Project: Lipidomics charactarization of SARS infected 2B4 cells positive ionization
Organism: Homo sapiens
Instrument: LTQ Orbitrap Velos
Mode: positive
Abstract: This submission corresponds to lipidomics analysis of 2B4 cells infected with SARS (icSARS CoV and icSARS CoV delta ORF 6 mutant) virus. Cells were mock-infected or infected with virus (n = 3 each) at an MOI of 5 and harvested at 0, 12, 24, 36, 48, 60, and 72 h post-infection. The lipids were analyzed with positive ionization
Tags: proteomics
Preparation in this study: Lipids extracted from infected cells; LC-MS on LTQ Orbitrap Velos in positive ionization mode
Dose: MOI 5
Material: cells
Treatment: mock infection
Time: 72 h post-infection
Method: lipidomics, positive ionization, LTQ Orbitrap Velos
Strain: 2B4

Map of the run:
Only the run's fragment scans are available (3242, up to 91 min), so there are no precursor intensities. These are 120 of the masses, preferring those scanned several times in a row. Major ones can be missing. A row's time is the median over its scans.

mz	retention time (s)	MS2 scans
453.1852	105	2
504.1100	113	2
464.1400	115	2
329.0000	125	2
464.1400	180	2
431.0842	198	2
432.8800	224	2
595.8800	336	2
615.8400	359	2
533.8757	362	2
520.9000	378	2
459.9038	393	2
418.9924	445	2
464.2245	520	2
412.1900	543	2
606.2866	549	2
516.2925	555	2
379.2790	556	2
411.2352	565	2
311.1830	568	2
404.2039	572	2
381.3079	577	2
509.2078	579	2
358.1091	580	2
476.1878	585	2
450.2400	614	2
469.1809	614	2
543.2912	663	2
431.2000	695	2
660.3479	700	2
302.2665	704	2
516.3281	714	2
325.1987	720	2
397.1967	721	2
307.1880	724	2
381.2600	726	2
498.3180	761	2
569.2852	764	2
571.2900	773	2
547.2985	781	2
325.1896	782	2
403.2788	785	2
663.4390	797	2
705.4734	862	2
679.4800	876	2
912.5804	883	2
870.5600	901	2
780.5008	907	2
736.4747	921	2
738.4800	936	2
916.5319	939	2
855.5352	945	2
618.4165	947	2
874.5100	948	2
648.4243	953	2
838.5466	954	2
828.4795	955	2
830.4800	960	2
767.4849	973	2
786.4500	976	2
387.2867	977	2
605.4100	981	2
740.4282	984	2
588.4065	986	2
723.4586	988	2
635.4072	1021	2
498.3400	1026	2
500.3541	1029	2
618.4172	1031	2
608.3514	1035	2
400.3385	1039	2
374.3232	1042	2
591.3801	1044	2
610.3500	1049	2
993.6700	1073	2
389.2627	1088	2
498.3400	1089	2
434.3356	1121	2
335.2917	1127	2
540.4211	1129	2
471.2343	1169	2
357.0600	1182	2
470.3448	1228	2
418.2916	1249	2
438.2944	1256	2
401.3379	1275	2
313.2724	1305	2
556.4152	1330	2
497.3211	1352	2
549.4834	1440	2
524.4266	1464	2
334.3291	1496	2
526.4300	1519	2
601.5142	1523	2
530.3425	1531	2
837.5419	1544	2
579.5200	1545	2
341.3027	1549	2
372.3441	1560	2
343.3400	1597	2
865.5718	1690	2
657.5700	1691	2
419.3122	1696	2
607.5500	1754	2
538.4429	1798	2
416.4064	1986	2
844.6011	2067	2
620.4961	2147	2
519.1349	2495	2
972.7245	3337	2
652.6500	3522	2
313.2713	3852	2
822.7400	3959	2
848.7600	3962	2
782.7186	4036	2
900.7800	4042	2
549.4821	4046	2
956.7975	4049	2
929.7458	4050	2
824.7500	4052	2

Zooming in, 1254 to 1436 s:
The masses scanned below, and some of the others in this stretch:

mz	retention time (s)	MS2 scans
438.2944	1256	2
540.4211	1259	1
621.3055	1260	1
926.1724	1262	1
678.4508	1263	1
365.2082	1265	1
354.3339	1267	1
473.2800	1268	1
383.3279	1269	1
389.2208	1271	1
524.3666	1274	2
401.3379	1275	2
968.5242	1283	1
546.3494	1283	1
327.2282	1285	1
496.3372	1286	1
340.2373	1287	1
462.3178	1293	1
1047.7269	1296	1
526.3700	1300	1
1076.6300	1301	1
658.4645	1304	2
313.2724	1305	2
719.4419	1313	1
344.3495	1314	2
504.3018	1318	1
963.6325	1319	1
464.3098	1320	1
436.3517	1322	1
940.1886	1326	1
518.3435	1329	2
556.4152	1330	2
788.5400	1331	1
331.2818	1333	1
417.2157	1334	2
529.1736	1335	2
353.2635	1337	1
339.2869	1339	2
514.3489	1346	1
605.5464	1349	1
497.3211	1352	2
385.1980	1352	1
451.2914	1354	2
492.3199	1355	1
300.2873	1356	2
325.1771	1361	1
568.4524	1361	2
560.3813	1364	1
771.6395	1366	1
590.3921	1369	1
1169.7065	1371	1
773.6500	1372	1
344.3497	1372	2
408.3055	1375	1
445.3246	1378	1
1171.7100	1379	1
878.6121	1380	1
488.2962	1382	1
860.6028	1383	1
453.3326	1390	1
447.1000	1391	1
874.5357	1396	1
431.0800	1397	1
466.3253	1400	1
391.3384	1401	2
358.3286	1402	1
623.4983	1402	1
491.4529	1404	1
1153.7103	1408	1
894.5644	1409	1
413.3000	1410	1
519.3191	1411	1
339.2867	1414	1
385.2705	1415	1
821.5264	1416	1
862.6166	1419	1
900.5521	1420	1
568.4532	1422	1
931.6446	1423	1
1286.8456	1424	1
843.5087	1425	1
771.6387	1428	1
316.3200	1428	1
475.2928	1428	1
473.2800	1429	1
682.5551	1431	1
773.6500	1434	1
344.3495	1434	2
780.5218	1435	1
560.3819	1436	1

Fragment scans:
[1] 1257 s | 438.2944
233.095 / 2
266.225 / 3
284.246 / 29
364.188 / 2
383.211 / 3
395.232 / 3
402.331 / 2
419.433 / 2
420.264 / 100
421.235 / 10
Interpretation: Composition C21H45NO6P+; not identified further. This scan alone may not settle the call.

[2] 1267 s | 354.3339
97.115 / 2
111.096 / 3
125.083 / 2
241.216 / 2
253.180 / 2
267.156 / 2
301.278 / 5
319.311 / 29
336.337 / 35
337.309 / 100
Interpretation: Composition C22H44NO2+; not identified further. (p = 0.97).
Assigned peaks: m/z 337.309 C22H41O2+ (loss of NH3)

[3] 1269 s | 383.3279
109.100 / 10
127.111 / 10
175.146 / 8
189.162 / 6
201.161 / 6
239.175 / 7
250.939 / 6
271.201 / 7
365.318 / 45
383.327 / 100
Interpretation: Composition C27H43O+; not identified further. (p = 0.95).
Assigned peaks: m/z 109.100 C8H13+; m/z 127.111 C8H15O+; m/z 175.146 C13H19+; m/z 189.162 C14H21+; m/z 201.161 C15H21+; m/z 365.318 C27H41+ (loss of H2O); m/z 383.327 C27H43O+ precursor
Structure candidates, most likely first: 0.14 24-oxocholesterol (LMST01010133), CC(C)C(=O)CCC(C)C1CCC2C3CC=C4CC(O)CCC4(C)C3CCC12C as [M+H-H2O]+; 0.09 CC(C)CCCC(C)C1CCC2C3=CC=C4CC(O)CCC4(C)C3=CCC21C as [M+H]+; 0.04 CC(CC1CCCC1)C1CCC2C3=CC=C4CC(O)CCC4(C)C3CCC21C as [M+H]+; 0.73 something else

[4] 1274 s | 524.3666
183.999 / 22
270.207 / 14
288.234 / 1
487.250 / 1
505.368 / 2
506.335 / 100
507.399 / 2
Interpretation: Best ion formula, uncertain: C26H55NO7P+. (p = 0.52).
Assigned peaks: m/z 183.999 C3H7NO6P+

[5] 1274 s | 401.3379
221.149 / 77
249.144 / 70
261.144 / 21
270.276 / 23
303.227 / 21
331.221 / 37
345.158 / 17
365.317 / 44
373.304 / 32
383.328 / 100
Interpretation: Composition C27H45O2+; not identified further.

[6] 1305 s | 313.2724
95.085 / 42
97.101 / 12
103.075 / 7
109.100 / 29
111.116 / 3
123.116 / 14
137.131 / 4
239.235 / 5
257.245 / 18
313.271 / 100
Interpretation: Likely the lipid MG 16:0 (C19H38O4, [M+H-H2O]+). (p = 0.73).
Assigned peaks: m/z 95.085 C7H11+; m/z 97.101 C7H13+; m/z 103.075 C5H11O2+; m/z 109.100 C8H13+; m/z 111.116 C8H15+; m/z 123.116 C9H15+; m/z 137.131 C10H17+; m/z 239.235 C16H31O+ (loss of C3H6O2); m/z 257.245 C16H33O2+ (loss of C3H4O); m/z 313.271 C19H37O3+ precursor

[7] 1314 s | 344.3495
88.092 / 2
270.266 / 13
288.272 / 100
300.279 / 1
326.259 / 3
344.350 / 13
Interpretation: Best ion formula, uncertain: C21H46NO2+. Some main peaks are unassigned, so the spectrum may be mixed.

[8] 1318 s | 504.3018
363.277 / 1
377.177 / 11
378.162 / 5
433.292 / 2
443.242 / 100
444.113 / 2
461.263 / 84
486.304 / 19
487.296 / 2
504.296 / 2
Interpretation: Composition C23H48NNaO7P+; not identified further. This scan alone may not settle the call.

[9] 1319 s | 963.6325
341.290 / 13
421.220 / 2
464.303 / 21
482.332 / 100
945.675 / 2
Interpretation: Composition C46H97N2O14P2+; not identified further. This scan alone may not settle the call. (p = 0.92)

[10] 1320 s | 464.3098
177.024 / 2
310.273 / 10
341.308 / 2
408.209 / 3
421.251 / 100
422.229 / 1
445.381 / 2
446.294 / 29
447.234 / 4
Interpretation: Composition C23H47NO6P+; not identified further. This scan alone may not settle the call. Some main peaks are unassigned, so the spectrum may be mixed.

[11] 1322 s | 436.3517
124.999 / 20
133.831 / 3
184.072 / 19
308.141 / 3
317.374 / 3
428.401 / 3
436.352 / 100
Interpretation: Best ion formula, uncertain: C23H51NO4P+. (p = 0.82).
Assigned peaks: m/z 124.999 C2H6O4P+; m/z 184.072 C5H15NO4P+; m/z 436.352 C23H51NO4P+ precursor
Structure candidates, most likely first: 0.34 2-[hydroxy(octadecoxy)phosphoryl]oxyethyl-trimethylazanium, CCCCCCCCCCCCCCCCCCOP(=O)([O-])OCC[N+](C)(C)C as [M+H]+; 0.07 CCCCCCCCCCCCCCC(CCC)OP(=O)(O)OCC[N+](C)(C)C as [M]+; 0.06 CCCCCCCCCCCCCCCCC(C)OP(=O)(O)OCC[N+](C)(C)C as [M]+; 0.05 CCCCCCCCCCCOP(=O)([O-])OCC[N+](C)(C)CCCCCCCC as [M+H]+; 0.48 something else

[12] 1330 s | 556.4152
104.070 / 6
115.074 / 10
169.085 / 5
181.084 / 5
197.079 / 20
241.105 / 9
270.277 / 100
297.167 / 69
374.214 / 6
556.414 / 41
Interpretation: Tentative formulas, best first: C31H58NO7+ 0.87. Top candidate: [M+H]+ of C31H57NO7. If C31H58NO7+: fragments: 374.214 C18H32NO7+, 297.167 C16H25O5+, 270.277 C17H36NO+, 241.105 C12H17O5+, 197.079 C10H13O4+, 181.084 C10H13O3+, 169.085 C9H13O3+, 115.074 C6H11O2+, 104.070 C4H10NO2+.

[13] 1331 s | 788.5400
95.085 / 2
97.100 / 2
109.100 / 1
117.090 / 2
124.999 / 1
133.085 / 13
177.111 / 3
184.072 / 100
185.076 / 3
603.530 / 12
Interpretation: C42H79NO10P+; most likely C42H78NO10P as [M+H]+. No structure assigned. (p = 0.95). Class: Glycerophospholipids.
Assigned peaks: m/z 184.072 C5H15NO4P+; m/z 603.530 C39H71O4+

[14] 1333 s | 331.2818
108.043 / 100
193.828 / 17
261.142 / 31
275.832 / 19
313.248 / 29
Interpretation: Composition C19H39O4+; not identified further. This scan alone may not settle the call.

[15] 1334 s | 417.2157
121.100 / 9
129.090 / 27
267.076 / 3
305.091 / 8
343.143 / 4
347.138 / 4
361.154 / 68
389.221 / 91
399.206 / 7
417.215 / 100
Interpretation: Neutral losses: CO to 389.221, C4H8 to 361.154. Tentative formulas, best first: C23H30FN2O4+ 0.60; C24H34O4P+ 0.27; C26H29N2O3+ 0.11. Top candidate: [M+H]+ of C23H29FN2O4. If C23H30FN2O4+: fragment formulas: 399.206 C23H28FN2O3+, 389.221 C22H30FN2O3+, 361.154 C19H22FN2O4+, 347.138 C18H20FN2O4+, 305.091 C15H14FN2O4+, 129.090 C7H13O2+, 121.100 C9H13+.

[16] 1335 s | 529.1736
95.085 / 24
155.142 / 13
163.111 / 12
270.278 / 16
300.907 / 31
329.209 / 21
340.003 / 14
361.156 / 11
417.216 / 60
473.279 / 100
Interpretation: Small ions: 95.085 C7H11+.

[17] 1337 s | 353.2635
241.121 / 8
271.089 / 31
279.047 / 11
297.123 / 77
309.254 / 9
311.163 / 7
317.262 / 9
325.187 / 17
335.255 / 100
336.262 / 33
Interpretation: Best ion formula, uncertain: C19H38NaO4+. Another ion of the same compound would help confirm this.

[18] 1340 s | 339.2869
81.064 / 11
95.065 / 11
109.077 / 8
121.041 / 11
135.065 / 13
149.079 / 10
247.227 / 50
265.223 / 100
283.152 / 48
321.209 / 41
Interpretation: Best ion formula, uncertain: C21H39O3+. This scan alone may not settle the call. Some main peaks are unassigned, so the spectrum may be mixed.

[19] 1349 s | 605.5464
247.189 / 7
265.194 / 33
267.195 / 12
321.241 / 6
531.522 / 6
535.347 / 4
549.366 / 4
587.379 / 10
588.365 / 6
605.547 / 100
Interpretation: C39H73O4+; most likely C39H74O5 as [M+H-H2O]+. No structure assigned. (p = 0.87). Class: Glycerolipids. This scan alone may not settle the call.
Assigned peaks: m/z 247.189 C13H27O4+; m/z 265.194 C20H25+; m/z 267.195 C16H27O3+; m/z 321.241 C20H33O3+; m/z 605.547 C39H73O4+ precursor

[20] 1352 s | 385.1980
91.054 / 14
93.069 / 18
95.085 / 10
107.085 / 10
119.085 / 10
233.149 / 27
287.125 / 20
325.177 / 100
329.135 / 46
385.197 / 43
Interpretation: Composition C23H29O5+; not identified further. (p = 0.99).
Assigned peaks: m/z 91.054 C7H7+; m/z 93.069 C7H9+; m/z 95.085 C7H11+; m/z 107.085 C8H11+; m/z 119.085 C9H11+; m/z 287.125 C17H19O4+ (loss of C6H10O); m/z 325.177 C21H25O3+ (loss of C2H4O2); m/z 329.135 C19H21O5+ (loss of C4H8); m/z 385.197 C23H29O5+ precursor

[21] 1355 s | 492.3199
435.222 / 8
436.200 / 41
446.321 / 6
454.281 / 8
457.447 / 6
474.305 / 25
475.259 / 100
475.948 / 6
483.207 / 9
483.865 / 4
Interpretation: Composition C28H47NO4P+; not identified further. Another ion of the same compound would help confirm this. Some main peaks are unassigned, so the spectrum may be mixed.

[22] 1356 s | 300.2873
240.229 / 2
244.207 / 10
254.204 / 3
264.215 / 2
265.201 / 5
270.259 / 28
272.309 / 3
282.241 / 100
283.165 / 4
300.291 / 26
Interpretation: Best ion formula, uncertain: C18H38NO2+. Some main peaks are unassigned, so the spectrum may be mixed.

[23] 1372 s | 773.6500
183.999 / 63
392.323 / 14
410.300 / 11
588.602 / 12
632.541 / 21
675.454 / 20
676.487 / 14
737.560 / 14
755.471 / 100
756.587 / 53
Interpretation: Best ion formula, uncertain: C44H90N2O6P+. This scan alone may not settle the call.

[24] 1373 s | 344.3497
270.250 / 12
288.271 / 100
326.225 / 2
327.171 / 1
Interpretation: Composition C21H46NO2+; not identified further. This scan alone may not settle the call. Some main peaks are unassigned, so the spectrum may be mixed.

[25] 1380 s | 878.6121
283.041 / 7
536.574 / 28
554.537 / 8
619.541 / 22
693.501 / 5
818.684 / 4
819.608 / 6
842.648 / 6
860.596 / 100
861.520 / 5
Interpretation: Best ion formula, uncertain: C46H88NO14+. Another ion of the same compound would help confirm this.

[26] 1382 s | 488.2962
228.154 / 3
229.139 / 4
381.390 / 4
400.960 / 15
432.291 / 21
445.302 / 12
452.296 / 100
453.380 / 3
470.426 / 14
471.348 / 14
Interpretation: Best ion formula, uncertain: C28H42NO6+. This scan alone may not settle the call.

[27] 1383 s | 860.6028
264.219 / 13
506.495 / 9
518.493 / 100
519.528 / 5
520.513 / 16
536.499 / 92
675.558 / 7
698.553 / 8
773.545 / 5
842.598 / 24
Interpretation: Composition C46H86NO13+; not identified further.

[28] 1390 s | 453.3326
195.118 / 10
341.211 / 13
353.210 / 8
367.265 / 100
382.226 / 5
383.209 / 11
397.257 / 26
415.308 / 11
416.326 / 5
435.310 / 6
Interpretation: Best ion formula, uncertain: C30H45O3+. This scan alone may not settle the call.

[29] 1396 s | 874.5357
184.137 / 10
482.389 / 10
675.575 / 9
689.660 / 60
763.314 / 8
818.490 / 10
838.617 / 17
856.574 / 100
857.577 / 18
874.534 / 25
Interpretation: Best ion formula, uncertain: C45H81NO13P+. Another ion of the same compound would help confirm this. Some main peaks are unassigned, so the spectrum may be mixed.

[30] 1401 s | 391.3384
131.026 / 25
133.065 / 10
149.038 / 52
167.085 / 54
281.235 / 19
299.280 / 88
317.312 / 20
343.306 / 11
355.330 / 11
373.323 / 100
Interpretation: Composition C22H47O5+; not identified further. This scan alone may not settle the call.

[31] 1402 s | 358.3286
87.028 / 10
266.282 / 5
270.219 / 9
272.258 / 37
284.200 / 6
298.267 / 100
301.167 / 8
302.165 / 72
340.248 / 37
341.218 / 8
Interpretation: Composition C21H44NO3+; not identified further. This scan alone may not settle the call.

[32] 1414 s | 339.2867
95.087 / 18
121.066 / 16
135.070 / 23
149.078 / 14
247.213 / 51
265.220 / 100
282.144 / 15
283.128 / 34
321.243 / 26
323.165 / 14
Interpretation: Best ion formula, uncertain: C21H39O3+. Some main peaks are unassigned, so the spectrum may be mixed.

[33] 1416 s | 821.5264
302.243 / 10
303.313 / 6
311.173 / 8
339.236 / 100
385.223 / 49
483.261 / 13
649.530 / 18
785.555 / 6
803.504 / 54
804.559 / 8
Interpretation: C46H78O10P+; most likely C46H77O10P as [M+H]+. No structure assigned. (p = 0.74). Class: Glycerophospholipids. This scan alone may not settle the call.
Assigned peaks: m/z 339.236 C16H35O7+; m/z 649.530 C40H74O4P+

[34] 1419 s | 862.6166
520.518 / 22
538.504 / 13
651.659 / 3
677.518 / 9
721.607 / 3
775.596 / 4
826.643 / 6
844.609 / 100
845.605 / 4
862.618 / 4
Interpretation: A weak lead: Hex2Cer 34:1;O2, C46H87NO13, [M+H]+. This scan alone may not settle the call. (p = 0.65).
Assigned peaks: m/z 677.518 C37H73O10+; m/z 844.609 C46H86NO12+ (loss of H2O); m/z 862.618 C46H88NO13+ precursor

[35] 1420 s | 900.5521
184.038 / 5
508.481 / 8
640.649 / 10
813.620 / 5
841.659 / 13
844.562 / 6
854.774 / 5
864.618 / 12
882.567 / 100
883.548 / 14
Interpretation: Best ion formula, uncertain: C47H83NO13P+. Another ion of the same compound would help confirm this.

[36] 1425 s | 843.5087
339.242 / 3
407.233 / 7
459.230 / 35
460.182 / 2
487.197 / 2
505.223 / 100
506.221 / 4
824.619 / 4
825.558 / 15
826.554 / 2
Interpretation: Best ion formula, uncertain: C46H77NaO10P+. This scan alone may not settle the call.

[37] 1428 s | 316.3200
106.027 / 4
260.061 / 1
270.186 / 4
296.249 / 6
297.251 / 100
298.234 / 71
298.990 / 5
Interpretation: Best ion formula, uncertain: C19H42NO2+. This scan alone may not settle the call.

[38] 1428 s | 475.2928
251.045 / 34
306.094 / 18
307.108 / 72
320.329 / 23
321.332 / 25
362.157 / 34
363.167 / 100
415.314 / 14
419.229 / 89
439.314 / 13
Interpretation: Composition C28H44O4P+; not identified further. This scan alone may not settle the call.

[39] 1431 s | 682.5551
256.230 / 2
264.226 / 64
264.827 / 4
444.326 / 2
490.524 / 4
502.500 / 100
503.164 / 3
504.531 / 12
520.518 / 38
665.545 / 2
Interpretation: Reads as inorganic or metal-containing ion. (p = 0.80)

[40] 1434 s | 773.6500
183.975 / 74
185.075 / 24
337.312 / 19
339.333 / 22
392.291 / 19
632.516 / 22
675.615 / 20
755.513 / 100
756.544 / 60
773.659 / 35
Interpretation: Best ion formula, uncertain: C44H90N2O6P+. This scan alone may not settle the call.

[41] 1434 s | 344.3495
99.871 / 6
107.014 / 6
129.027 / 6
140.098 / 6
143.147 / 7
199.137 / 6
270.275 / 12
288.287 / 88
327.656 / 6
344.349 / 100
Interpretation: Best ion formula, uncertain: C21H46NO2+. (p = 0.88).
Assigned peaks: m/z 288.287 C17H38NO2+ (loss of C4H8); m/z 344.349 C21H46NO2+ precursor
Structure candidates for C21H42O2 [M+NH4]+, most likely first: 0.19 Heneicosanoic acid, CCCCCCCCCCCCCCCCCCCCC(=O)O; 0.81 something else

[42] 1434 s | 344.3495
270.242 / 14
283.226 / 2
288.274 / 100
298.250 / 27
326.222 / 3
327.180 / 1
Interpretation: Best ion formula, uncertain: C21H46NO2+. This scan alone may not settle the call. Some main peaks are unassigned, so the spectrum may be mixed.

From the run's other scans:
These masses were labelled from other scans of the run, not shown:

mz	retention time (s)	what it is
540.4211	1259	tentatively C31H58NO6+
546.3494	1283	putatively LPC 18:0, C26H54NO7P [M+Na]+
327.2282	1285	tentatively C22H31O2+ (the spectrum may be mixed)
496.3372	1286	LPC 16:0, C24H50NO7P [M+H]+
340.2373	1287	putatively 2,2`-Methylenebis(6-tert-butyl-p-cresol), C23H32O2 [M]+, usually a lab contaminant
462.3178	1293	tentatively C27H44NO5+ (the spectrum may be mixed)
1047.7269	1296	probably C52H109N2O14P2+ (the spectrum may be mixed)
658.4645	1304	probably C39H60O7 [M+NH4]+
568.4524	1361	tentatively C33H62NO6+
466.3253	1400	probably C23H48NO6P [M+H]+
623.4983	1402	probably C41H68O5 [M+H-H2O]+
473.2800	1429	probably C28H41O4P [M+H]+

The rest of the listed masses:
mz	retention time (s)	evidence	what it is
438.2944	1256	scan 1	probably C21H45NO6P+
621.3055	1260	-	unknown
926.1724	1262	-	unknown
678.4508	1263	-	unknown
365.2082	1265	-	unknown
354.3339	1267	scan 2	C22H44NO2+
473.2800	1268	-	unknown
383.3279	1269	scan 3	C27H43O+
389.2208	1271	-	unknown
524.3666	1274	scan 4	tentatively C26H55NO7P+
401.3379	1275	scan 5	probably C27H45O2+
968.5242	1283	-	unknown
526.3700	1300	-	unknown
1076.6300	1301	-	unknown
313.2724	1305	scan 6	likely MG 16:0, C19H38O4 [M+H-H2O]+
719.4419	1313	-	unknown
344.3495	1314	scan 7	tentatively C21H46NO2+ (the spectrum may be mixed)
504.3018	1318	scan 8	probably C23H48NNaO7P+
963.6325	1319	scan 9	probably C46H97N2O14P2+
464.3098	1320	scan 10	probably C23H47NO6P+ (the spectrum may be mixed)
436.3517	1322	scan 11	tentatively C23H51NO4P+
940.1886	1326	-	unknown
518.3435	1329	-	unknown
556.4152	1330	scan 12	unknown
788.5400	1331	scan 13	probably C42H78NO10P [M+H]+
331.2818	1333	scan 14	probably C19H39O4+
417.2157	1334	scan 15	unknown
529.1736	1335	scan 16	unknown
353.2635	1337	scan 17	tentatively C19H38NaO4+
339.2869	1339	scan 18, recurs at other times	tentatively C21H39O3+ (the spectrum may be mixed) (perhaps background, or a peak's tail)
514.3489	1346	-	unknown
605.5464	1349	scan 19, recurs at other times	probably C39H74O5 [M+H-H2O]+ (perhaps background, or a peak's tail)
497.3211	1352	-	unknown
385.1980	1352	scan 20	C23H29O5+
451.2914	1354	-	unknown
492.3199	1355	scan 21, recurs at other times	probably C28H47NO4P+ (the spectrum may be mixed) (perhaps background, or a peak's tail)
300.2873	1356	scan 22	tentatively C18H38NO2+ (the spectrum may be mixed)
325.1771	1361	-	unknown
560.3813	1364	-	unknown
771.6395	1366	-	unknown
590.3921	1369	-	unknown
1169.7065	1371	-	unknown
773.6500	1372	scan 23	tentatively C44H90N2O6P+
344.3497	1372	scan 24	probably C21H46NO2+ (the spectrum may be mixed)
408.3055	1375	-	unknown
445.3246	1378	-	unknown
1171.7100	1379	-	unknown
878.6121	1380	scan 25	tentatively C46H88NO14+
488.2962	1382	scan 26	tentatively C28H42NO6+
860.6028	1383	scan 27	probably C46H86NO13+
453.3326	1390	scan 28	tentatively C30H45O3+
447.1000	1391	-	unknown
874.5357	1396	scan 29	tentatively C45H81NO13P+ (the spectrum may be mixed)
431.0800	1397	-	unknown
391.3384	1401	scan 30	probably C22H47O5+
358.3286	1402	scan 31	probably C21H44NO3+
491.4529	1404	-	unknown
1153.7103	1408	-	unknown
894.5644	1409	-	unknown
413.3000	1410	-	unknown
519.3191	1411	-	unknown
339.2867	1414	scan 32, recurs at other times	tentatively C21H39O3+ (the spectrum may be mixed) (perhaps background, or a peak's tail)
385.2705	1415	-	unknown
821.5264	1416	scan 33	probably C46H77O10P [M+H]+
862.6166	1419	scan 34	tentatively Hex2Cer 34:1;O2, C46H87NO13 [M+H]+
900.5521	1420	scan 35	tentatively C47H83NO13P+
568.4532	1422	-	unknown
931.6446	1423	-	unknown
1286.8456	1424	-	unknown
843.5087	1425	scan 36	tentatively C46H77NaO10P+
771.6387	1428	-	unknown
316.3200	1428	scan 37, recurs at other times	tentatively C19H42NO2+ (perhaps background, or a peak's tail)
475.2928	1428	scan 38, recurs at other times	probably C28H44O4P+ (perhaps background, or a peak's tail)
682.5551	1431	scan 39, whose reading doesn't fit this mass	unknown
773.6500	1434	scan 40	tentatively C44H90N2O6P+
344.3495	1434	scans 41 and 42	tentatively C21H46NO2+
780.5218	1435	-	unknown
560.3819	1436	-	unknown